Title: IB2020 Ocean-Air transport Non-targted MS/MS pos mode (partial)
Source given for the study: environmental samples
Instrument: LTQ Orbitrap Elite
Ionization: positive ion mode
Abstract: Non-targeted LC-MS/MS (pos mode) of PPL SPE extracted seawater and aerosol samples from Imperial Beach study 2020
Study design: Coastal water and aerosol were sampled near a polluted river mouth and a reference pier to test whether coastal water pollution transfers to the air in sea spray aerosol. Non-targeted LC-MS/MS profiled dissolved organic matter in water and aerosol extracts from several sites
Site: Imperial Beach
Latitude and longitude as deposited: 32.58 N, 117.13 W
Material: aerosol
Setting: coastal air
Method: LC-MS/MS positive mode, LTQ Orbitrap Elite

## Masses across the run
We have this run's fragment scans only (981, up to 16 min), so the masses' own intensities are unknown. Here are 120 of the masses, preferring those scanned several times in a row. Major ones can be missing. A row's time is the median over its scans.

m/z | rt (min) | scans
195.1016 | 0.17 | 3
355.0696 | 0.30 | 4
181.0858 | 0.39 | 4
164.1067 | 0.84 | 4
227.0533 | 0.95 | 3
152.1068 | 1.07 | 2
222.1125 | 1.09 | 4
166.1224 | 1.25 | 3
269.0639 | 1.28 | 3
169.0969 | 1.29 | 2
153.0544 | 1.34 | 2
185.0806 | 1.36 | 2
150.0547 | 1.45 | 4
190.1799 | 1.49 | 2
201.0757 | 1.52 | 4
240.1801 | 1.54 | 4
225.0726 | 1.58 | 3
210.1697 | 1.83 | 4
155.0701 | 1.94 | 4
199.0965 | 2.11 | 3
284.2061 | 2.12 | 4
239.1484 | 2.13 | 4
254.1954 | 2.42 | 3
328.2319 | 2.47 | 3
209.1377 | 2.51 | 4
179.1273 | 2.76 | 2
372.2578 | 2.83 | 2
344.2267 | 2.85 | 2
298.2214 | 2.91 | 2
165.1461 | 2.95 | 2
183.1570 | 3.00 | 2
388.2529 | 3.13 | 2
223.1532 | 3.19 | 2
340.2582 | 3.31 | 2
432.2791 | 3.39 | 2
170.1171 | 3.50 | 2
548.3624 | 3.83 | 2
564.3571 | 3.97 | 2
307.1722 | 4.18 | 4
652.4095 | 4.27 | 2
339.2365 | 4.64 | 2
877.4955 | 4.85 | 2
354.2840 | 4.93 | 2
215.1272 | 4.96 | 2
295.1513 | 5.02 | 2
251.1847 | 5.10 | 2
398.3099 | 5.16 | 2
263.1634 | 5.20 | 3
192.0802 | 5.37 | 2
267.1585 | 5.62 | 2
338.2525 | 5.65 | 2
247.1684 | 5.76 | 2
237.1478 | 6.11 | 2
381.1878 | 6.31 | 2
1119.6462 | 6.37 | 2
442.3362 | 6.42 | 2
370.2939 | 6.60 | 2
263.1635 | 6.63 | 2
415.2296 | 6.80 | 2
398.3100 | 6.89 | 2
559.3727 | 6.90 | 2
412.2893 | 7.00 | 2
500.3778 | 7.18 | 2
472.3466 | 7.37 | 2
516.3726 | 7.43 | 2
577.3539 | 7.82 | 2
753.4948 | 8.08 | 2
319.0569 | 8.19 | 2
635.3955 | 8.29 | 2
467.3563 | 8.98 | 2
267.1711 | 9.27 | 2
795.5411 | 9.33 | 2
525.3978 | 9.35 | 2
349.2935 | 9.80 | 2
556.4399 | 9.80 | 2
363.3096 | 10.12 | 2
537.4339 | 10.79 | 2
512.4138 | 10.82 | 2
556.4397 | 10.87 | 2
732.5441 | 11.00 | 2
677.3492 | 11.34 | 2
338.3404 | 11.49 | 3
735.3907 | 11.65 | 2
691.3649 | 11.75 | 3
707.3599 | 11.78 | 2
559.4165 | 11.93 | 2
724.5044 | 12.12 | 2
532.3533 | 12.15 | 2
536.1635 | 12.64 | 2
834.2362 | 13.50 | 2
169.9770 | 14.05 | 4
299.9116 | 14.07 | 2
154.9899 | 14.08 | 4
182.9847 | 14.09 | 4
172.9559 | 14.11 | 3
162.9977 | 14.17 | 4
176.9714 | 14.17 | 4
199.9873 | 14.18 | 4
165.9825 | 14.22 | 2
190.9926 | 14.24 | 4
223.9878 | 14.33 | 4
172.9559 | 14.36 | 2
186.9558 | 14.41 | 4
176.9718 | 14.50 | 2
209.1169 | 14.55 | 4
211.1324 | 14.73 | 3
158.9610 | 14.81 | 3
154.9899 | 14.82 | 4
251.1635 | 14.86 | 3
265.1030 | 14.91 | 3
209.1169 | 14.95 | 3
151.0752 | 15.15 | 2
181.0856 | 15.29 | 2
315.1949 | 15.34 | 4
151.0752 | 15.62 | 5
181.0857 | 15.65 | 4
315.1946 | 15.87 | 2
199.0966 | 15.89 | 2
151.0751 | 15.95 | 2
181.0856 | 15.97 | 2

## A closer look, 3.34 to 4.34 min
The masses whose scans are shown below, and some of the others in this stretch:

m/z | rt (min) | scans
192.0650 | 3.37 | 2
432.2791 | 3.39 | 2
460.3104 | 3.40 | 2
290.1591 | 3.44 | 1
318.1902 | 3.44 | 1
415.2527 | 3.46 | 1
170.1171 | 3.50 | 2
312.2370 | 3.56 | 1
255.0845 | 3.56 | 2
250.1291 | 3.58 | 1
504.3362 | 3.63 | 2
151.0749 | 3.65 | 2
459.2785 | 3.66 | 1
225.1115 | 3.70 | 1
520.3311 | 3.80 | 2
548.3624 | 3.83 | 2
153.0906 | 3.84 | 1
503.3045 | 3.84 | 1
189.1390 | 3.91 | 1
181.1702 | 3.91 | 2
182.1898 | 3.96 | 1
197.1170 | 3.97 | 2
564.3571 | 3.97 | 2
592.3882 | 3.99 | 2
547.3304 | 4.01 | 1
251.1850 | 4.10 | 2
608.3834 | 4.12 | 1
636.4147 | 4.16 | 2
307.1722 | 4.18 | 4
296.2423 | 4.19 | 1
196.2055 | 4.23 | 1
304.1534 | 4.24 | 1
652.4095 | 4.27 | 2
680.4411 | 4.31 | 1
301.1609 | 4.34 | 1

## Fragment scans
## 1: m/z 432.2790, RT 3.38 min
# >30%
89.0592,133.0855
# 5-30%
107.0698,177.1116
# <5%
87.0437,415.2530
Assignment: Likely Nonaethylene glycol, OCCOCCOCCOCCOCCOCCOCCOCCOCCO (C18H38O10, [M+NH4]+).
Peaks: 87.0437 C4H7O2+; 89.0592 C4H9O2+ (piece *CCOCCO); 107.0698 C4H11O3+ (piece *OCCOCCO); 133.0855 C6H13O3+ (piece *CCOCCOCCO); 177.1116 C8H17O4+ (piece *CCOCCOCCOCCO); 415.2530 C18H39O10+ (NH3 lost)
Chance of each structure for C18H38O10 [M+NH4]+: 0.88 Nonaethylene glycol, OCCOCCOCCOCCOCCOCCOCCOCCOCCO; 0.12 not listed

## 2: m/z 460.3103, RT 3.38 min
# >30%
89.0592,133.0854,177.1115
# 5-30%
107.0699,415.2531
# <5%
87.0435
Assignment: [M+NH4]+ of C20H42O10; best candidate, uncertain: PEG-10EO, CCOCCOCCOCCOCCOCCOCCOCCOCCOCCO. Likely class: Organooxygen compounds.
Peaks: 87.0435 C4H7O2+; 89.0592 C4H9O2+; 107.0699 C4H11O3+; 133.0854 C6H13O3+; 177.1115 C8H17O4+; 415.2531 C18H39O10+ (C2H7N lost)
Chance of each structure for C20H42O10 [M+NH4]+: 0.55 PEG-10EO, CCOCCOCCOCCOCCOCCOCCOCCOCCOCCO; 0.45 not listed

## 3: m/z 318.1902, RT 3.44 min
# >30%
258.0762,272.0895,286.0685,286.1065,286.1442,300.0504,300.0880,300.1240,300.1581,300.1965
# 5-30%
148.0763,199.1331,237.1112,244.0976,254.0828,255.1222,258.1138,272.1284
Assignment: Ion formula probably C15H28NO6+. This scan alone may not settle the call.

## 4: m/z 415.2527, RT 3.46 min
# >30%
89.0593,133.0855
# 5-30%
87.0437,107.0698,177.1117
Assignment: Comes out with scan 1, and the two masses fit one molecule, C18H38O10, as [M+NH4]+ there and [M+H]+ here. [M+H]+ of C18H38O10. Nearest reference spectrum Nonaethylene glycol, OCCOCCOCCOCCOCCOCCOCCOCCOCCO; the fit is partial, so an isomer is as likely.
Peaks: 87.0437 C4H7O2+; 89.0593 C4H9O2+; 107.0698 C4H11O3+; 133.0855 C6H13O3+; 177.1117 C8H17O4+

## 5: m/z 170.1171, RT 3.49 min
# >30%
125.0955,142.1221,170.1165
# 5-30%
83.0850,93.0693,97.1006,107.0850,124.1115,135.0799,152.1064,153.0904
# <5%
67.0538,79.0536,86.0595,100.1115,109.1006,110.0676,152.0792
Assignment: The ion is C9H16NO2+.
Peaks: 67.0538 C5H7+; 79.0536 C6H7+ (C3H9NO2 lost); 83.0850 C6H11+ (C3H5NO2 lost); 86.0595 C4H8NO+ (C5H8O lost); 93.0693 C7H9+ (C2H7NO2 lost); 97.1006 C7H13+ (C2H3NO2 lost); 100.1115 C6H14N+ (C3H2O2 lost); 107.0850 C8H11+ (CH5NO2 lost); 109.1006 C8H13+ (CH3NO2 lost); 124.1115 C8H14N+ (CH2O2 lost); 125.0955 C8H13O+ (CH3NO lost); 135.0799 C9H11O+ (H2O + NH3 lost); 142.1221 C8H16NO+ (CO lost); 152.1064 C9H14NO+ (H2O lost); 153.0904 C9H13O2+ (NH3 lost); 170.1165 C9H16NO2+ (precursor)

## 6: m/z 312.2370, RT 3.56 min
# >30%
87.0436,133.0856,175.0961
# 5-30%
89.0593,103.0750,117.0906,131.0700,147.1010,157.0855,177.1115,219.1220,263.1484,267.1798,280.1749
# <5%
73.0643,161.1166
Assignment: C14H34NO6+; most likely C14H30O6 as [M+NH4]+. No structure assigned.
Peaks: 73.0643 C4H9O+; 87.0436 C4H7O2+; 89.0593 C4H9O2+; 103.0750 C5H11O2+; 117.0906 C6H13O2+; 131.0700 C6H11O3+; 133.0856 C6H13O3+; 147.1010 C7H15O3+; 157.0855 C8H13O3+; 161.1166 C8H17O3+; 267.1798 C12H27O6+ (C2H7N lost)

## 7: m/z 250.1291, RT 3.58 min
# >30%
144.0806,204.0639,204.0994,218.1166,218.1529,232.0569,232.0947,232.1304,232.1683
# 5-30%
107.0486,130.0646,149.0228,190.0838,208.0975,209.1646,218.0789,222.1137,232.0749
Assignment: Small ions: 130.0646 C9H8N+. Possible markers: 130.0646 (indole methylene). No formula scored well. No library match.

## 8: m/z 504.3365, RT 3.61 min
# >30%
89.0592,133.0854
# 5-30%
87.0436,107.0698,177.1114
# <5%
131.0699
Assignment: [M+NH4]+ of C22H46O11; best candidate, uncertain: CCOCCOCCOCCOCCOCCOCCOCCOCCOCCOCCO. Likely class: Organooxygen compounds.
Peaks: 87.0436 C4H7O2+; 89.0592 C4H9O2+; 107.0698 C4H11O3+; 131.0699 C6H11O3+; 133.0854 C6H13O3+; 177.1114 C8H17O4+
Chance of each structure for C22H46O11 [M+NH4]+: 0.64 CCOCCOCCOCCOCCOCCOCCOCCOCCOCCOCCO; 0.03 OCCOCCOCCOCCOCCCCOCCOCCOCCOCCOCCO; 0.33 not listed

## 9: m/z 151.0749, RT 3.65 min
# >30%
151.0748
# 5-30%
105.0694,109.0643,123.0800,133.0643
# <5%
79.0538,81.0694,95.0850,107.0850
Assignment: The ion is C9H11O2+.
Peaks: 79.0538 C6H7+ (C3H4O2 lost); 81.0694 C6H9+ (C3H2O2 lost); 95.0850 C7H11+ (C2O2 lost); 105.0694 C8H9+ (CH2O2 lost); 107.0850 C8H11+ (CO2 lost); 109.0643 C7H9O+ (C2H2O lost); 123.0800 C8H11O+ (CO lost); 133.0643 C9H9O+ (H2O lost); 151.0748 C9H11O2+ (precursor)

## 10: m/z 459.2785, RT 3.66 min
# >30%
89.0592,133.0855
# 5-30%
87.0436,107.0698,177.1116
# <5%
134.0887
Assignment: [M+H]+ of C20H42O11; best candidate, uncertain: decaethylene glycol, OCCOCCOCCOCCOCCOCCOCCOCCOCCOCCO.
Peaks: 87.0436 C4H7O2+; 89.0592 C4H9O2+; 107.0698 C4H11O3+; 133.0855 C6H13O3+; 177.1116 C8H17O4+
Chance of each structure for C20H42O11 [M+H]+: 0.70 decaethylene glycol, OCCOCCOCCOCCOCCOCCOCCOCCOCCOCCO; 0.30 not listed

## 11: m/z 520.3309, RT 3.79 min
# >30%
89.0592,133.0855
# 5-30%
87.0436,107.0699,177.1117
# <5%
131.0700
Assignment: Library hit: undecaethylene glycol; C22H46O12; [M+NH4]+; O(CCOCCOCCO)CCOCCOCCOCCOCCOCCOCCOCCO. Stereochemistry is not determined.
Peaks: 87.0436 C4H7O2+; 89.0592 C4H9O2+ (piece *CCOCCO); 131.0700 C6H11O3+; 133.0855 C6H13O3+ (piece *CCOCCOCCO); 177.1117 C8H17O4+ (piece *CCOCCOCCOCCO)

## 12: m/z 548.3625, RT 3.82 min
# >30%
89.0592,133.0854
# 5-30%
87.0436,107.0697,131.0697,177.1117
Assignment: C24H54NO12+; most likely C24H50O12 as [M+NH4]+. No structure assigned.
Peaks: 87.0436 C4H7O2+; 89.0592 C4H9O2+; 107.0697 C4H11O3+; 131.0697 C6H11O3+; 133.0854 C6H13O3+; 177.1117 C8H17O4+
Chance of each structure for C24H50O12 [M+NH4]+: 0.13 CCOCCOCCOCCOCCOCCOCCOCCOCCOCCOCCOCCO (in silico); 0.87 not listed

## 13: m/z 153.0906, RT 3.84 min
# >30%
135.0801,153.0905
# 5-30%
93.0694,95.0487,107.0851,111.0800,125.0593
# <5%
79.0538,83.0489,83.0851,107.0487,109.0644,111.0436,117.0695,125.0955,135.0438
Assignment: The ion is C9H13O2+.
Peaks: 79.0538 C6H7+ (C3H6O2 lost); 83.0489 C5H7O+ (C4H6O lost); 83.0851 C6H11+ (C3H2O2 lost); 93.0694 C7H9+ (C2H4O2 lost); 95.0487 C6H7O+ (C3H6O lost); 107.0487 C7H7O+ (C2H6O lost); 107.0851 C8H11+ (CH2O2 lost); 109.0644 C7H9O+ (C2H4O lost); 111.0436 C6H7O2+ (C3H6 lost); 111.0800 C7H11O+ (C2H2O lost); 117.0695 C9H9+ (2 H2O lost); 125.0593 C7H9O2+ (C2H4 lost); 125.0955 C8H13O+ (CO lost); 135.0801 C9H11O+ (H2O lost); 153.0905 C9H13O2+ (precursor)

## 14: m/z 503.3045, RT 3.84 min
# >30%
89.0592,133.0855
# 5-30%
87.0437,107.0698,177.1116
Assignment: Comes out with scan 11, and the two masses fit one molecule, C22H46O12, as [M+NH4]+ there and [M+H]+ here. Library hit: undecaethylene glycol; C22H46O12; [M+H]+; OCCOCCOCCOCCOCCOCCOCCOCCOCCOCCOCCO.
Peaks: 87.0437 C4H7O2+; 89.0592 C4H9O2+ (piece *CCOCCO); 107.0698 C4H11O3+ (piece *OCCOCCO); 133.0855 C6H13O3+ (piece *CCOCCOCCO); 177.1116 C8H17O4+ (piece *CCOCCOCCOCCO)

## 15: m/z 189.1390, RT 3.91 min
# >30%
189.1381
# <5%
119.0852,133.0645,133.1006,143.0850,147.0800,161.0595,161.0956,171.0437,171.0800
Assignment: Small ions: 143.0850 C11H11+, 133.1006 C10H13+, 119.0852 C9H11+. No formula scored well. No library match.

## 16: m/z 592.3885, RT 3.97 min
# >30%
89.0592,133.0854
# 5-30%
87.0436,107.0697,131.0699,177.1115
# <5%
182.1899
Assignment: C26H58NO13+; most likely C26H54O13 as [M+NH4]+. No structure assigned.
Peaks: 87.0436 C4H7O2+; 89.0592 C4H9O2+; 107.0697 C4H11O3+; 131.0699 C6H11O3+; 133.0854 C6H13O3+; 177.1115 C8H17O4+; 182.1899 C12H24N+
Chance of each structure for C26H54O13 [M+NH4]+: 0.43 CCOCCOCCOCCOCCOCCOCCOCCOCCOCCOCCOCCOCCO; 0.05 OCCOCCOCCOCCOCCOCCCCOCCOCCOCCOCCOCCOCCO; 0.52 not listed

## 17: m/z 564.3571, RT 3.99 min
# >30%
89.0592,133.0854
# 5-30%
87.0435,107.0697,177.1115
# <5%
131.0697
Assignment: C24H50O13, [M+NH4]+: dodecaethylene glycol or an isomer (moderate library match). OCCOCCOCCOCCOCCOCCOCCOCCOCCOCCOCCOCCO.
Peaks: 87.0435 C4H7O2+; 89.0592 C4H9O2+; 131.0697 C6H11O3+; 133.0854 C6H13O3+; 177.1115 C8H17O4+

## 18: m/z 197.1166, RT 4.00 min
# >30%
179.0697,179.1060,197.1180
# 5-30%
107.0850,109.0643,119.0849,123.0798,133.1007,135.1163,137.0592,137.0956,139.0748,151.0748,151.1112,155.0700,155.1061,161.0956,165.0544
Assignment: Likely Loliolide, CC1(C)CC(O)CC2(C)OC(=O)C=C12 or a close isomer (C11H16O3, [M+H]+). Likely class: Benzofurans.
Peaks: 107.0850 C8H11+ (C3H6O3 lost); 109.0643 C7H9O+ (C4H8O2 lost); 119.0849 C9H11+ (C2H6O3 lost); 123.0798 C8H11O+ (C3H6O2 lost); 133.1007 C10H13+ (CH2O2 + H2O lost); 135.1163 C10H15+ (CH2O3 lost); 137.0592 C8H9O2+ (C3H8O lost); 137.0956 C9H13O+ (C2H4O2 lost); 139.0748 C8H11O2+ (C3H6O lost); 151.0748 C9H11O2+ (C2H6O lost); 151.1112 C10H15O+ (CH2O2 lost); 155.0700 C8H11O3+ (C3H6 lost); 155.1061 C9H15O2+ (C2H2O lost); 161.0956 C11H13O+ (2 H2O lost); 179.1060 C11H15O2+ (H2O lost); 197.1180 C11H17O3+ (precursor)
Chance of each structure for C11H16O3 [M+H]+: 0.43 Loliolide, CC1(C)CC(O)CC2(C)OC(=O)C=C12; 0.57 not listed

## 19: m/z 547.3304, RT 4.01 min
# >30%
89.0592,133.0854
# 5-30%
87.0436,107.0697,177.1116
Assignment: Elutes with scan 17, and together they fit one molecule, C24H50O13, as [M+NH4]+ there and [M+H]+ here. Likely dodecaethylene glycol, OCCOCCOCCOCCOCCOCCOCCOCCOCCOCCOCCOCCO (C24H50O13, [M+H]+). Likely class: Organooxygen compounds.
Peaks: 87.0436 C4H7O2+; 89.0592 C4H9O2+ (piece *CCOCCO); 107.0697 C4H11O3+ (piece *OCCOCCO); 133.0854 C6H13O3+ (piece *CCOCCOCCO); 177.1116 C8H17O4+ (piece *CCOCCOCCOCCO)
Chance of each structure for C24H50O13 [M+H]+: 0.84 dodecaethylene glycol, OCCOCCOCCOCCOCCOCCOCCOCCOCCOCCOCCOCCO; 0.16 not listed

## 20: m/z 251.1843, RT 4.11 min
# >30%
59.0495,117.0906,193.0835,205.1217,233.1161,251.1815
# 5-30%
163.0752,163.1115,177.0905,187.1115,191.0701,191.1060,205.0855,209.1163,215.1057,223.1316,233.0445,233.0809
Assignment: Tentatively Tetrapropylene glycol, CC(O)COC(C)COC(C)COC(C)CO or a related isomer (C12H26O5, [M+H]+).

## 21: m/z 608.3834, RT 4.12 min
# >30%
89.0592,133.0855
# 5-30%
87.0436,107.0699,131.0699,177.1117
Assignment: [M+NH4]+ of C26H54O14. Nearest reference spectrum HO-PEG13-OH, OCCOCCOCCOCCOCCOCCOCCOCCOCCOCCOCCOCCOCCO; the fit is partial, so an isomer is as likely.
Peaks: 87.0436 C4H7O2+; 89.0592 C4H9O2+; 133.0855 C6H13O3+; 177.1117 C8H17O4+

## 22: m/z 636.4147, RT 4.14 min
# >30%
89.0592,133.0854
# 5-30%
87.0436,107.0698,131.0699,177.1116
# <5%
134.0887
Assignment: C28H62NO14+; most likely C28H58O14 as [M+NH4]+. No structure assigned.
Peaks: 87.0436 C4H7O2+; 89.0592 C4H9O2+; 107.0698 C4H11O3+; 131.0699 C6H11O3+; 133.0854 C6H13O3+; 177.1116 C8H17O4+
Chance of each structure for C28H58O14 [M+NH4]+: 0.19 CCOCCOCCOCCOCCOCCOCCOCCOCCOCCOCCOCCOCCOCCO; 0.13 OCCOCCOCCOCCOCCOCCOCCCCOCCOCCOCCOCCOCCOCCO (in silico); 0.68 not listed

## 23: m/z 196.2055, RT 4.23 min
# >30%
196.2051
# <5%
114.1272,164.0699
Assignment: C13H26N+; most likely C13H25N as [M+H]+. No structure assigned.
Peaks: 114.1272 C7H16N+ (C6H10 lost); 196.2051 C13H26N+ (precursor)
Chance of each structure for C13H25N [M+H]+: 0.48 N,N-Dicyclohexylmethylamine, CN(C1CCCCC1)C1CCCCC1; 0.52 not listed

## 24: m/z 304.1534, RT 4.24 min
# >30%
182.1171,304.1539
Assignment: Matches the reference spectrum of Cocaine. Formula C17H21NO4, ion [M+H]+, structure COC(=O)C1C(OC(=O)c2ccccc2)CC2CCC1N2C.
Peaks: 182.1171 C10H16NO2+ (piece *C1CC2CCC(C1C(=O)OC)N2C); 304.1539 C17H22NO4+ (precursor)

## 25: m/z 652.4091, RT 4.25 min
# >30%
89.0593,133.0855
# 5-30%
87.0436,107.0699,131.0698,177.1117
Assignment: C28H58O15, [M+NH4]+: HO-PEG14-OH or an isomer (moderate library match). OCCOCCOCCOCCOCCOCCOCCOCCOCCOCCOCCOCCOCCOCCO.
Peaks: 87.0436 C4H7O2+; 89.0593 C4H9O2+; 131.0698 C6H11O3+; 133.0855 C6H13O3+; 177.1117 C8H17O4+

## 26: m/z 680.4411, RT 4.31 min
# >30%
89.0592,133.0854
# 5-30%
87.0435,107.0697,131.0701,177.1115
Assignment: C30H66NO15+; most likely C30H62O15 as [M+NH4]+. No structure assigned.
Peaks: 87.0435 C4H7O2+; 89.0592 C4H9O2+; 107.0697 C4H11O3+; 131.0701 C6H11O3+; 133.0854 C6H13O3+; 177.1115 C8H17O4+
Chance of each structure for C30H62O15 [M+NH4]+: 0.43 CCOCCOCCOCCOCCOCCOCCOCCOCCOCCOCCOCCOCCOCCOCCO; 0.17 OCCOCCOCCOCCOCCOCCOCCCCOCCOCCOCCOCCOCCOCCOCCO; 0.40 not listed

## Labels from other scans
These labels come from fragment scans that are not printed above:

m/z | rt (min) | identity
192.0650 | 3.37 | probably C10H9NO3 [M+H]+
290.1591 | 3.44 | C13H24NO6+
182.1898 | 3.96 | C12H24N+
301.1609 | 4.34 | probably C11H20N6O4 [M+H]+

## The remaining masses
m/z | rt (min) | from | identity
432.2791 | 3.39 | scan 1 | likely Nonaethylene glycol, C18H38O10 [M+NH4]+, usually a lab contaminant
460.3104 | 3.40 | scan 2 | tentatively PEG-10EO, C20H42O10 [M+NH4]+, usually a lab contaminant
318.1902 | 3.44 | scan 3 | tentatively C15H28NO6+
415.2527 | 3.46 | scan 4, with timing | probably [M+H]+ of the molecule that gives 432.2791 (likely Nonaethylene glycol), usually a lab contaminant
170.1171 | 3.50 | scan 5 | C9H16NO2+
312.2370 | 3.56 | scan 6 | probably C14H30O6 [M+NH4]+
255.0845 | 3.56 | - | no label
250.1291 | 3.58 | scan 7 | no label
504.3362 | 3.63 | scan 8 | tentatively CCOCCOCCOCCOCCOCCOCCOCCOCCOCCOCCO, C22H46O11 [M+NH4]+, usually a lab contaminant
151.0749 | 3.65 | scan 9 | C9H11O2+
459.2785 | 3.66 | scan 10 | tentatively decaethylene glycol, C20H42O11 [M+H]+, usually a lab contaminant
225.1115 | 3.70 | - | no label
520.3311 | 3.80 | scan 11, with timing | probably [M+NH4]+ of the molecule that gives 503.3045 (putatively undecaethylene glycol), usually a lab contaminant
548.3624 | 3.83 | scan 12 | probably C24H50O12 [M+NH4]+, in a PEG-type series, so probably a contaminant
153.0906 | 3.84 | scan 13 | C9H13O2+
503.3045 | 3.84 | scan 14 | putatively undecaethylene glycol, C22H46O12 [M+H]+, usually a lab contaminant
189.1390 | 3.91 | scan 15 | no label
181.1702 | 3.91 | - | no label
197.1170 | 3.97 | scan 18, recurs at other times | likely Loliolide or an isomer, C11H16O3 [M+H]+ (perhaps background, or a peak's tail)
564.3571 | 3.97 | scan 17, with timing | probably [M+NH4]+ of the molecule that gives 547.3304 (likely dodecaethylene glycol), usually a lab contaminant
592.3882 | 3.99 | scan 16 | probably C26H54O13 [M+NH4]+, in a PEG-type series, so probably a contaminant
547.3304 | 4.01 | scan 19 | likely dodecaethylene glycol, C24H50O13 [M+H]+, usually a lab contaminant
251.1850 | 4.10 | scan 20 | tentatively Tetrapropylene glycol or an isomer, C12H26O5 [M+H]+, usually a lab contaminant
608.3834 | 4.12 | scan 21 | tentatively HO-PEG13-OH or an isomer, C26H54O14 [M+NH4]+, usually a lab contaminant
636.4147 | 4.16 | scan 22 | probably C28H58O14 [M+NH4]+, in a PEG-type series, so probably a contaminant
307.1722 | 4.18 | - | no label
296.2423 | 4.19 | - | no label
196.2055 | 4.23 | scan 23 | probably C13H25N [M+H]+
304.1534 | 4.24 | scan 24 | putatively Cocaine, C17H21NO4 [M+H]+
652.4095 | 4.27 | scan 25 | tentatively HO-PEG14-OH or an isomer, C28H58O15 [M+NH4]+, usually a lab contaminant
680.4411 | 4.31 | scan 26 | probably C30H62O15 [M+NH4]+, in a PEG-type series, so probably a contaminant

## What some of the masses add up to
- At 3.39 min, 2 masses probably come from one molecule, likely Nonaethylene glycol (C18H38O10), usually a lab contaminant: 432.2791 [M+NH4]+ and 415.2527 [M+H]+.
- At 3.84 min, 2 masses probably come from one molecule, putatively undecaethylene glycol (C22H46O12), usually a lab contaminant: 503.3045 [M+H]+ and 520.3311 [M+NH4]+.
- At 4.01 min, 2 masses probably come from one molecule, likely dodecaethylene glycol (C24H50O13), usually a lab contaminant: 547.3304 [M+H]+ and 564.3571 [M+NH4]+.